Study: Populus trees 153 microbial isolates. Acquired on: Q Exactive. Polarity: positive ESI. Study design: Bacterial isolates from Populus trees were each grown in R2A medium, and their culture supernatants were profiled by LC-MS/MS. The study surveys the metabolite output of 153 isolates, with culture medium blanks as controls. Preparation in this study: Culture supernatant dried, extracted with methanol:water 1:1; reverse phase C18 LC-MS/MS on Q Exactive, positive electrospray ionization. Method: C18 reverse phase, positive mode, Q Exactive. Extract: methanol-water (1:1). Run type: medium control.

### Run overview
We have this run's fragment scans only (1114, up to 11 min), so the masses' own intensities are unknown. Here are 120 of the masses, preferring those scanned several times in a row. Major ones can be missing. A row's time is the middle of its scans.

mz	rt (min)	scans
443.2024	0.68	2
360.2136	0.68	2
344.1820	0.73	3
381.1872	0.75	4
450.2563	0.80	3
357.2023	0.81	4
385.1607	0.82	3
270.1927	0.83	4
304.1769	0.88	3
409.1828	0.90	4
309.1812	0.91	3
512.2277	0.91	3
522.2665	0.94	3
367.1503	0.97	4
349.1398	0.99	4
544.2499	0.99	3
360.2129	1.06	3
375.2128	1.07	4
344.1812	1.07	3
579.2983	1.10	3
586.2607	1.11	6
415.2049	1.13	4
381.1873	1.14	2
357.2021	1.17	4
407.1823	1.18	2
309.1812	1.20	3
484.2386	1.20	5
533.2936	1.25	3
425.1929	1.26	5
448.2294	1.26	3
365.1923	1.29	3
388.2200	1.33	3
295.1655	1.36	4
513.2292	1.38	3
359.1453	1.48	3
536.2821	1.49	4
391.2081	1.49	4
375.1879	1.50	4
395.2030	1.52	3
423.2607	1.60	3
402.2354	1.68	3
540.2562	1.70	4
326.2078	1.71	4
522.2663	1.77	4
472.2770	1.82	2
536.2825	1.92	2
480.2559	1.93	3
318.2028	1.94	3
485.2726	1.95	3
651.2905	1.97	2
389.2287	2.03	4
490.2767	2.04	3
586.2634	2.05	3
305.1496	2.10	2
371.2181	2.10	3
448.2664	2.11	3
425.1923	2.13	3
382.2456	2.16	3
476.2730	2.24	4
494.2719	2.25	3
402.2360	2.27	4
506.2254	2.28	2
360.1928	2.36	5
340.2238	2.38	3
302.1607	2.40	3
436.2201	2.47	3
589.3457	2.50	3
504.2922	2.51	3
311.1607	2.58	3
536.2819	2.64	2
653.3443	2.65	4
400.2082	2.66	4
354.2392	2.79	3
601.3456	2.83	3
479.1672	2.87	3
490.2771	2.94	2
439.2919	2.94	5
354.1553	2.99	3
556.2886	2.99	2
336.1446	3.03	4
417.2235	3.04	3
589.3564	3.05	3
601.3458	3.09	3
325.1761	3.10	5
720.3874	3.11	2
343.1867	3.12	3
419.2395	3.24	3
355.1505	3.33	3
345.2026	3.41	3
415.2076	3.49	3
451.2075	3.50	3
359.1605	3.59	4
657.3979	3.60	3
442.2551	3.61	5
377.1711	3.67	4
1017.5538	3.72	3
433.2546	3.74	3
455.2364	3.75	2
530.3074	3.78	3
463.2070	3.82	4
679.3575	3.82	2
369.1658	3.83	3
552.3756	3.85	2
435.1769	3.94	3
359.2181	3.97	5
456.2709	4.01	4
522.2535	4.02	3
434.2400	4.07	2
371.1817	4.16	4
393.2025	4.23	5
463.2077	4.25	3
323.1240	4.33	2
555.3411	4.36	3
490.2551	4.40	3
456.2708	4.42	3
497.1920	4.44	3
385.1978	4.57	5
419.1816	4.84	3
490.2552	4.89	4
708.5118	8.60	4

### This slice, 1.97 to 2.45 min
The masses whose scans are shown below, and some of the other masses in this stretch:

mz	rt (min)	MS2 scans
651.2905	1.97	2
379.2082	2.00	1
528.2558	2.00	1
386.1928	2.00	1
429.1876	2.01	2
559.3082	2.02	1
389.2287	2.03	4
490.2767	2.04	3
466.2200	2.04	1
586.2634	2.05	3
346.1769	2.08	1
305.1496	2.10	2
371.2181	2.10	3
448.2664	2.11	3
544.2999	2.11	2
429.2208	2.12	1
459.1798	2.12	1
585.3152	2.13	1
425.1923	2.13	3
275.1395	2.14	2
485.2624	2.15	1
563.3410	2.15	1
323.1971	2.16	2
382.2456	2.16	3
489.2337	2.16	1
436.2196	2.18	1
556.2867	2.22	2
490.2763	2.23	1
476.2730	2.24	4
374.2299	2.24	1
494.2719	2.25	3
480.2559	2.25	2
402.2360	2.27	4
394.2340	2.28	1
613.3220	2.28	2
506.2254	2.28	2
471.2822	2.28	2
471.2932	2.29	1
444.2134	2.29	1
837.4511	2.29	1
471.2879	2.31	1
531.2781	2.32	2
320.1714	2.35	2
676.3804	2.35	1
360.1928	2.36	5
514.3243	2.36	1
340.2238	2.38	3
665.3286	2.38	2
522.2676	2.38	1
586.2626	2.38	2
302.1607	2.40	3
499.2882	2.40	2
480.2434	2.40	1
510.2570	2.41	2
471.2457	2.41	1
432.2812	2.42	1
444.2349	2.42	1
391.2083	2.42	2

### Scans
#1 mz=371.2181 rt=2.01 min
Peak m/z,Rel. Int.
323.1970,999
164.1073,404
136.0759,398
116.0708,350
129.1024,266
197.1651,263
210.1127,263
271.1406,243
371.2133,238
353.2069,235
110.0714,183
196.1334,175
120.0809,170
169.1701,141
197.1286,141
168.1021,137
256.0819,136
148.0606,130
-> Ion formula probably C18H31N2O6+.
Assigned peaks: 116.0708 C5H10NO2+; 136.0759 C8H10NO+; 148.0606 C5H10NO4+; 164.1073 C10H14NO+; 168.1021 C9H14NO2+; 169.1701 C10H21N2+; 196.1334 C11H18NO2+; 197.1286 C10H17N2O2+; 197.1651 C11H21N2O+; 210.1127 C11H16NO3+; 256.0819 C11H14NO6+; 271.1406 C13H21NO5+•; 323.1970 C17H27N2O4+; 353.2069 C18H29N2O5+

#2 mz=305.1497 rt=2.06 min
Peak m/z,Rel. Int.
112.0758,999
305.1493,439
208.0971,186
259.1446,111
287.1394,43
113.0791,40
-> Composition C16H21N2O4+; not identified further. Likely class: Carboxylic acids and derivatives. Possibly formed in the source.
Assigned peaks: 112.0758 C6H10NO+; 208.0971 C11H14NO3+; 259.1446 C15H19N2O2+; 287.1394 C16H19N2O3+; 305.1493 precursor

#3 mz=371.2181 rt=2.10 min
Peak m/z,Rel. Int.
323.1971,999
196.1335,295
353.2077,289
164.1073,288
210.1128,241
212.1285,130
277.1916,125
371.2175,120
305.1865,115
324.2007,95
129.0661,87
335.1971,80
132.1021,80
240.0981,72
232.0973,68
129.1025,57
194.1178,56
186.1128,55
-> Composition C18H31N2O6+; not identified further.
Assigned peaks: 129.0661 C5H9N2O2+; 132.1021 C6H14NO2+; 164.1073 C10H14NO+; 186.1128 C9H16NO3+; 194.1178 C11H16NO2+; 196.1335 C11H18NO2+; 210.1128 C11H16NO3+; 212.1285 C11H18NO3+; 277.1916 C16H25N2O2+; 305.1865 C17H25N2O3+; 323.1971 C17H27N2O4+; 335.1971 C18H27N2O4+; 353.2077 C18H29N2O5+; 371.2175 precursor

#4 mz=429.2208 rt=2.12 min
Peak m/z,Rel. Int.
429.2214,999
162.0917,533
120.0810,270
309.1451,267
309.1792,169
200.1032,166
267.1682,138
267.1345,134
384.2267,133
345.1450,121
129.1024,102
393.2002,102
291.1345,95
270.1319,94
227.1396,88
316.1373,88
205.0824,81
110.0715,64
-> Mass differences fit 2 H2O to 393.2002, C6H10O5 to 267.1682. Low-mass fragments fit 110.0715 C5H8N3+. Formula candidates: C19H30N6NaO4+ 0.18. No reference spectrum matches.

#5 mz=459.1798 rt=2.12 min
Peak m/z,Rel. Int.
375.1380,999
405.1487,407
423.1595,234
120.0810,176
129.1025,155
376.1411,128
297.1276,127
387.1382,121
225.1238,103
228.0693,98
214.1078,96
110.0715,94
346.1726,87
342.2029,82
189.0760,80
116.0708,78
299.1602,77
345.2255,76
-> Mass differences fit 2 H2O to 423.1595, 3 H2O to 405.1487, C6H10O5 to 297.1276. Low-mass fragments fit 116.0708 C5H10NO2+, 110.0715 C5H8N3+. Formula candidates: C20H31N2O8S+ 0.39. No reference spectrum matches.

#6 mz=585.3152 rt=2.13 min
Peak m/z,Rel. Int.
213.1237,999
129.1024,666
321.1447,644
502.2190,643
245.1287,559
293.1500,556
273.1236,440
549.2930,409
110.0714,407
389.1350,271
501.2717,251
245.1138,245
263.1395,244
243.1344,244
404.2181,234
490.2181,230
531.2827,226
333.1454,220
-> Mass differences fit 2 H2O to 549.2930, 3 H2O to 531.2827. Low-mass fragments fit 110.0714 C5H8N3+. Commonly read as 110.0714 (histidine immonium), though other structures fit. No confident formula. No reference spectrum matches.

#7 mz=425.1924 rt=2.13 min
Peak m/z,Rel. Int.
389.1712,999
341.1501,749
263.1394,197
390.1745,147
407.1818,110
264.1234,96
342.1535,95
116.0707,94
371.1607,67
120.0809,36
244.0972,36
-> Ion C20H29N2O8+, likely [M+H]+ of C20H28N2O8; structure open. Likely class: Carboxylic acids and derivatives.
Possible structures for C20H28N2O8 [M+H]+ (probability): 16% O=C(CNC(Cc1ccccc1)C(=O)N1CCCC1C(=O)O)C(O)C(O)C(O)CO (in silico); 3% O=C(O)C1CCCN1C(=O)C(Cc1ccccc1)NCC1(O)OC(CO)C(O)C1O (in silico); 81% none of these
Assigned peaks: 116.0707 C5H10NO2+; 263.1394 C14H19N2O3+; 264.1234 C14H18NO4+; 341.1501 C19H21N2O4+; 371.1607 C20H23N2O5+; 389.1712 C20H25N2O6+; 407.1818 C20H27N2O7+

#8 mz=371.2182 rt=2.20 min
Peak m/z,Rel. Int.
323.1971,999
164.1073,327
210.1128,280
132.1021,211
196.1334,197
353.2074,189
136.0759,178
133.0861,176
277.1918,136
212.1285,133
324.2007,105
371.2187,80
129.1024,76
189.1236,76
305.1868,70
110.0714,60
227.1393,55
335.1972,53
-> Ion formula probably C18H31N2O6+.
Assigned peaks: 132.1021 C6H14NO2+; 133.0861 C6H13O3+; 136.0759 C8H10NO+; 164.1073 C10H14NO+; 189.1236 C8H17N2O3+; 196.1334 C11H18NO2+; 210.1128 C11H16NO3+; 212.1285 C11H18NO3+; 227.1393 C11H19N2O3+; 277.1918 C16H25N2O2+; 305.1868 C17H25N2O3+; 323.1971 C17H27N2O4+; 335.1972 C18H27N2O4+; 353.2074 C18H29N2O5+; 371.2187 precursor

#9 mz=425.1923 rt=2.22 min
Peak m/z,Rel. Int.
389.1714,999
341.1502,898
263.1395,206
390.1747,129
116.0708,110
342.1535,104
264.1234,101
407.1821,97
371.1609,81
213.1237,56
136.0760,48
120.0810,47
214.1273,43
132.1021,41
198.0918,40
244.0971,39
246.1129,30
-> Ion C20H29N2O8+, likely [M+H]+ of C20H28N2O8; structure open.
Possible structures for C20H28N2O8 [M+H]+ (probability): 16% O=C(CNC(Cc1ccccc1)C(=O)N1CCCC1C(=O)O)C(O)C(O)C(O)CO (in silico); 3% O=C(O)C1CCCN1C(=O)C(Cc1ccccc1)NCC1(O)OC(CO)C(O)C1O (in silico); 81% none of these
Assigned peaks: 116.0708 C5H10NO2+; 132.1021 C6H14NO2+; 136.0760 C8H10NO+; 198.0918 C13H12NO+; 213.1237 C10H17N2O3+; 263.1395 C14H19N2O3+; 264.1234 C14H18NO4+; 341.1502 C19H21N2O4+; 371.1609 C20H23N2O5+; 389.1714 C20H25N2O6+; 407.1821 C20H27N2O7+

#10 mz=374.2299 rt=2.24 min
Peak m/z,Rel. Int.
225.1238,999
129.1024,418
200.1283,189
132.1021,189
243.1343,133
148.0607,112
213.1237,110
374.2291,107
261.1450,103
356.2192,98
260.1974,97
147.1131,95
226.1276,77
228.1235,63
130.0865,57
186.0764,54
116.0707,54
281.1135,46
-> Ion C17H32N3O6+, likely [M+H]+ of C17H31N3O6; structure open.
Assigned peaks: 116.0707 C5H10NO2+; 130.0865 C6H12NO2+; 132.1021 C6H14NO2+; 147.1131 C6H15N2O2+; 148.0607 C5H10NO4+; 186.0764 C8H12NO4+; 200.1283 C10H18NO3+; 213.1237 C10H17N2O3+; 225.1238 C11H17N2O3+; 228.1235 C11H18NO4+; 243.1343 C11H19N2O4+; 260.1974 C12H26N3O3+; 261.1450 C11H21N2O5+; 356.2192 C17H30N3O5+; 374.2291 precursor

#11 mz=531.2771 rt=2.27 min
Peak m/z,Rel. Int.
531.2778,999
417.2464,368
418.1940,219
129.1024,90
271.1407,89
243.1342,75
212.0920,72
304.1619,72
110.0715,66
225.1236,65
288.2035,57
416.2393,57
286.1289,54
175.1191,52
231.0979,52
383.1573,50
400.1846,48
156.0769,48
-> Low-mass fragments fit 156.0769 C6H10N3O2+, 110.0715 C5H8N3+. Commonly read as 110.0715 (histidine immonium), though other structures fit. Formula candidates: C22H39N6O9+ 0.16. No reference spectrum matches.

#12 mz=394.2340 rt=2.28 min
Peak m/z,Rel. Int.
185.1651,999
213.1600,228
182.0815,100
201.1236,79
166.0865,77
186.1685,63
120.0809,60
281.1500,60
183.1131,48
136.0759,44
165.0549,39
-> [M+H]+ of C20H31N3O5; a weak lead is Val-Leu-Tyr, CC(C)CC(NC(=O)C(N)C(C)C)C(=O)NC(Cc1ccc(O)cc1)C(=O)O or something close to it. Likely class: Polypeptides.
Assigned peaks: 136.0759 C8H10NO+; 166.0865 C9H12NO2+; 182.0815 C9H12NO3+; 183.1131 C9H15N2O2+; 185.1651 C10H21N2O+; 201.1236 C9H17N2O3+; 213.1600 C11H21N2O2+; 281.1500 C14H21N2O4+

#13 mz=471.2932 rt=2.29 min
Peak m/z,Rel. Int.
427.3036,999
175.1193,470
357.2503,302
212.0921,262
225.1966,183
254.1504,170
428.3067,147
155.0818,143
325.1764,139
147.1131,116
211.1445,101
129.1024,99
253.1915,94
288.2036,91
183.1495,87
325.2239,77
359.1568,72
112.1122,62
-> Mass differences fit CO2 to 427.3036. Low-mass fragments fit 155.0818 C7H11N2O2+, 147.1131 C6H15N2O2+, 112.1122 C7H14N+. Formula candidates: C21H39N6O6+ 0.16. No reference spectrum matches.

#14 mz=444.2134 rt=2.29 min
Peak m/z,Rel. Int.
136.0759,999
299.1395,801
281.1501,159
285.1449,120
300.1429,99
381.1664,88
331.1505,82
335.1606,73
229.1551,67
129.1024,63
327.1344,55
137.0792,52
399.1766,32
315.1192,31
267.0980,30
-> [M+H]+ of C23H29N3O6; a weak lead is Tyr-Tyr-Val, CC(C)C(NC(=O)C(Cc1ccc(O)cc1)NC(=O)C(N)Cc1ccc(O)cc1)C(=O)O or something close to it.
Assigned peaks: 136.0759 C8H10NO+; 229.1551 C11H21N2O3+; 281.1501 C14H21N2O4+; 285.1449 C13H21N2O5+; 299.1395 C17H19N2O3+; 327.1344 C18H19N2O4+; 335.1606 C17H23N2O5+

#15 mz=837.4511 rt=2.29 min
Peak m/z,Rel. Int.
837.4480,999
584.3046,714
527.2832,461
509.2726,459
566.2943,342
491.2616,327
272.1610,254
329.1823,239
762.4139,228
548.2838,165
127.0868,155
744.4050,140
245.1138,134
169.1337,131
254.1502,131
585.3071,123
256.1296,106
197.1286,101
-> Low-mass fragments fit 169.1337 C9H17N2O+, 127.0868 C6H11N2O+. No confident formula. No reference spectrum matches.

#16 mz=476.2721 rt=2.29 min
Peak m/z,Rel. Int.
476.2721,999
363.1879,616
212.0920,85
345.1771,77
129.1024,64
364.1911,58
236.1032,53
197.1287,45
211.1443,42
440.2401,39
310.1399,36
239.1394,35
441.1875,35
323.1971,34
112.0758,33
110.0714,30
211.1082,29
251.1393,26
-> Low-mass fragments fit 112.0758 C6H10NO+. No confident formula. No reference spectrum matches.

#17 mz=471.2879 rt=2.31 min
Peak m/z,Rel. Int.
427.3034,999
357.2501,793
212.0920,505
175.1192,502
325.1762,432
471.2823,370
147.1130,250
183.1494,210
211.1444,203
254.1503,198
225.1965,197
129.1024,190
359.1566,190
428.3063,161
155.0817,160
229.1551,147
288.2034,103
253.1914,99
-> Low-mass fragments fit 155.0817 C7H11N2O2+, 147.1130 C6H15N2O2+. No confident formula. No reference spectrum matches.

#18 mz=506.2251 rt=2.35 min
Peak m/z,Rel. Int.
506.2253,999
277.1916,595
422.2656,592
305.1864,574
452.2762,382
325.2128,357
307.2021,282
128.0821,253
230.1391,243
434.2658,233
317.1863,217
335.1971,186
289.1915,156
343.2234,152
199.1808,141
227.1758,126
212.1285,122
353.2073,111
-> Ion C23H32N5O8+, likely [M+H]+ of C23H31N5O8; structure open. This scan alone may not settle the call.
Assigned peaks: 128.0821 C5H10N3O+; 199.1808 C11H23N2O+; 212.1285 C11H18NO3+; 227.1758 C12H23N2O2+; 230.1391 C11H20NO4+; 277.1916 C16H25N2O2+; 289.1915 C17H25N2O2+; 305.1864 C17H25N2O3+; 307.2021 C17H27N2O3+; 317.1863 C18H25N2O3+; 325.2128 C17H29N2O4+; 335.1971 C18H27N2O4+; 353.2073 C18H29N2O5+; 506.2253 precursor

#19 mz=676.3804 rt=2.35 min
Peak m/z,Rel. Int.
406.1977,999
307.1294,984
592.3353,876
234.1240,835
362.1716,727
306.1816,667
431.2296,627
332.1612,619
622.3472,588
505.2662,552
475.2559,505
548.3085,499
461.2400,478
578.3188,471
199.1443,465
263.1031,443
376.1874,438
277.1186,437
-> Mass differences fit 3 H2O to 622.3472. Formula candidates: C35H54N3O10+ 0.38. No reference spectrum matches.

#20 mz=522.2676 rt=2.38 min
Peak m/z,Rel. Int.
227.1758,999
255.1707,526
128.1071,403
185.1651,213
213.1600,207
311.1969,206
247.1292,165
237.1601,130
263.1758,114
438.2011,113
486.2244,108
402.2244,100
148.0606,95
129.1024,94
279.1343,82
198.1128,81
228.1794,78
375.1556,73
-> Low-mass fragments fit 148.0606 C5H10NO4+, 128.1071 C7H14NO+. No confident formula. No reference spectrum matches.

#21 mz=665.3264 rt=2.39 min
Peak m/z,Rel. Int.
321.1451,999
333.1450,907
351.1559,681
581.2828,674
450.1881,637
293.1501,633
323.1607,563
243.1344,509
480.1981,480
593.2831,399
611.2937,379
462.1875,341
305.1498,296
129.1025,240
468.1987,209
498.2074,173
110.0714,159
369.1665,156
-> Mass differences fit 3 H2O to 611.2937. Low-mass fragments fit 110.0714 C5H8N3+. Commonly read as 110.0714 (histidine immonium), though other structures fit. No confident formula. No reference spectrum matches.

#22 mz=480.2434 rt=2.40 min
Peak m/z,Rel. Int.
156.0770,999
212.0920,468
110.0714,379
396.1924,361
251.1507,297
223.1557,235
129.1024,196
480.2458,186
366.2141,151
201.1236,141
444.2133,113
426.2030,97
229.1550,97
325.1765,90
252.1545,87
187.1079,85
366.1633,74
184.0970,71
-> Ion formula probably C22H34N5O7+.
Assigned peaks: 110.0714 C5H8N3+; 156.0770 C6H10N3O2+; 184.0970 C9H14NO3+; 187.1079 C8H15N2O3+; 201.1236 C9H17N2O3+; 212.0920 C10H14NO4+; 223.1557 C11H19N4O+; 229.1550 C11H21N2O3+; 251.1507 C12H19N4O2+; 325.1765 C16H25N2O5+; 366.2141 C17H28N5O4+; 480.2458 precursor

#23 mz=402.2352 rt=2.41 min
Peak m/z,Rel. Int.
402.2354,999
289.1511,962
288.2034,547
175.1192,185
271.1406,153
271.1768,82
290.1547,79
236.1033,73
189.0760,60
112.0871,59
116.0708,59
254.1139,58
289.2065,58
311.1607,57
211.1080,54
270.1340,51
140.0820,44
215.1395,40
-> Ion formula probably C17H32N5O6+.
Assigned peaks: 112.0871 C5H10N3+; 116.0708 C5H10NO2+; 140.0820 C6H10N3O+; 175.1192 C6H15N4O2+; 189.0760 C8H13O5+; 211.1080 C10H15N2O3+; 215.1395 C10H19N2O3+; 254.1139 C11H16N3O4+; 270.1340 C13H20NO5+; 271.1406 C11H19N4O4+; 271.1768 C12H23N4O3+; 288.2034 C12H26N5O3+; 289.1511 C11H21N4O5+; 311.1607 C15H23N2O5+; 402.2354 precursor

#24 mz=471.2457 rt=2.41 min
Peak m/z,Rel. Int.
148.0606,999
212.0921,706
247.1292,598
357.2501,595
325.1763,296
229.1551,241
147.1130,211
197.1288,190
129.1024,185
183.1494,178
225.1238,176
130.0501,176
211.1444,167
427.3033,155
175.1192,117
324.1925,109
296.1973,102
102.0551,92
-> Ion C21H35N4O8+, likely [M+H]+ of C21H34N4O8; structure open.
Assigned peaks: 102.0551 C4H8NO2+; 130.0501 C5H8NO3+; 147.1130 C6H15N2O2+; 148.0606 C5H10NO4+; 175.1192 C6H15N4O2+; 183.1494 C10H19N2O+; 197.1288 C10H17N2O2+; 211.1444 C11H19N2O2+; 212.0921 C10H14NO4+; 225.1238 C11H17N2O3+; 229.1551 C11H21N2O3+; 247.1292 C10H19N2O5+; 296.1973 C15H26N3O3+; 324.1925 C16H26N3O4+; 325.1763 C16H25N2O5+; 357.2501 C17H33N4O4+

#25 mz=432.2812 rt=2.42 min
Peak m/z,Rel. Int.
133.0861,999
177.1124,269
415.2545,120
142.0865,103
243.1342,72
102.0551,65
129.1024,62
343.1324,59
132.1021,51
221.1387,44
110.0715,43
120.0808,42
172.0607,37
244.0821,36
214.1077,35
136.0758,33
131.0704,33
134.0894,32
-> Likely Nonaethylene glycol, OCCOCCOCCOCCOCCOCCOCCOCCOCCO or a close isomer (C18H38O10, [M+NH4]+). Likely class: Organooxygen compounds.
Possible structures for C18H38O10 [M+NH4]+ (probability): 36% Nonaethylene glycol, OCCOCCOCCOCCOCCOCCOCCOCCOCCO; 64% none of these
Assigned peaks: 133.0861 C6H13O3+; 177.1124 C8H17O4+; 221.1387 C10H21O5+; 415.2545 C18H39O10+

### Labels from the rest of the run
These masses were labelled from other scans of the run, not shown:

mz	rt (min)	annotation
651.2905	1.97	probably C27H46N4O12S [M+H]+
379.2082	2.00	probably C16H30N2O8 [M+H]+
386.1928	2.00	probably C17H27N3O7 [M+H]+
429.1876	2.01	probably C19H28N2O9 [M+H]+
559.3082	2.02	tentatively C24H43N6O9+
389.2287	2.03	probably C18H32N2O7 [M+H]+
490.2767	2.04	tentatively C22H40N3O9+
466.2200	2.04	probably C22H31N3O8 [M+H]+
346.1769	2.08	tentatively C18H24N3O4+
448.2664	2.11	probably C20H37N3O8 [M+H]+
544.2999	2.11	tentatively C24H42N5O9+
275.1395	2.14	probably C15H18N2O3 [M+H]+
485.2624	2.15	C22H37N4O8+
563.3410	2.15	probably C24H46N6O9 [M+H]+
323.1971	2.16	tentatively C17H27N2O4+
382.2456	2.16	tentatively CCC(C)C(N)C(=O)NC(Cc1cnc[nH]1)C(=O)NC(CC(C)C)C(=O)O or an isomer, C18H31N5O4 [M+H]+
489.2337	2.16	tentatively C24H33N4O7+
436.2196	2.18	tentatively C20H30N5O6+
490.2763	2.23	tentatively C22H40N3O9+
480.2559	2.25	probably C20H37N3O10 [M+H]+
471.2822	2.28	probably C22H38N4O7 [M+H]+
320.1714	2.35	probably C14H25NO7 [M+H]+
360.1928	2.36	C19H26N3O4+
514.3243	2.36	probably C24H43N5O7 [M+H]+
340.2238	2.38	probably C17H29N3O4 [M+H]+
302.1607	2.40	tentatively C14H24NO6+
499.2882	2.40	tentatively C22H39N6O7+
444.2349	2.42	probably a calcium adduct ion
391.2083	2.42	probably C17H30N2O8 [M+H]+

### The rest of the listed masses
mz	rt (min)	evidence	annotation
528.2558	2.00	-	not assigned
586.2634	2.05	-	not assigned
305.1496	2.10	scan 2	C16H21N2O4+
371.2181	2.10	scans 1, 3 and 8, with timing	probably [M+H-H2O]+ of the molecule that gives 389.2287 (C18H32N2O7)
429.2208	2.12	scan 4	not assigned
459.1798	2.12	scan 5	not assigned
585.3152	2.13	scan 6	not assigned
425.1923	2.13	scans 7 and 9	probably C20H28N2O8 [M+H]+
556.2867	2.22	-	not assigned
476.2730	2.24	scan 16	not assigned
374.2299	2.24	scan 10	probably C17H31N3O6 [M+H]+
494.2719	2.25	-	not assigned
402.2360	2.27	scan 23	tentatively C17H32N5O6+
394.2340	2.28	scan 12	tentatively Val-Leu-Tyr or an isomer, C20H31N3O5 [M+H]+
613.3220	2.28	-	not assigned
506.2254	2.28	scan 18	probably C23H31N5O8 [M+H]+
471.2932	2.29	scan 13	not assigned
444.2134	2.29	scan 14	tentatively Tyr-Tyr-Val or an isomer, C23H29N3O6 [M+H]+
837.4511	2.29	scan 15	not assigned
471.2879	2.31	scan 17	not assigned
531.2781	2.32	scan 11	not assigned
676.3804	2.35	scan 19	not assigned
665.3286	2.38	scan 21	not assigned
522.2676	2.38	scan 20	not assigned
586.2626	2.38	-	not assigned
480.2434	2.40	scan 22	tentatively C22H34N5O7+
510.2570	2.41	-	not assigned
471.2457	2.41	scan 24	probably C21H34N4O8 [M+H]+
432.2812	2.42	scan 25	likely Nonaethylene glycol or an isomer, C18H38O10 [M+NH4]+, usually a lab contaminant

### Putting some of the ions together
- At 2.03 min, 2 masses probably come from one molecule, C18H32N2O7: 389.2287 [M+H]+ and 371.2181 [M+H-H2O]+.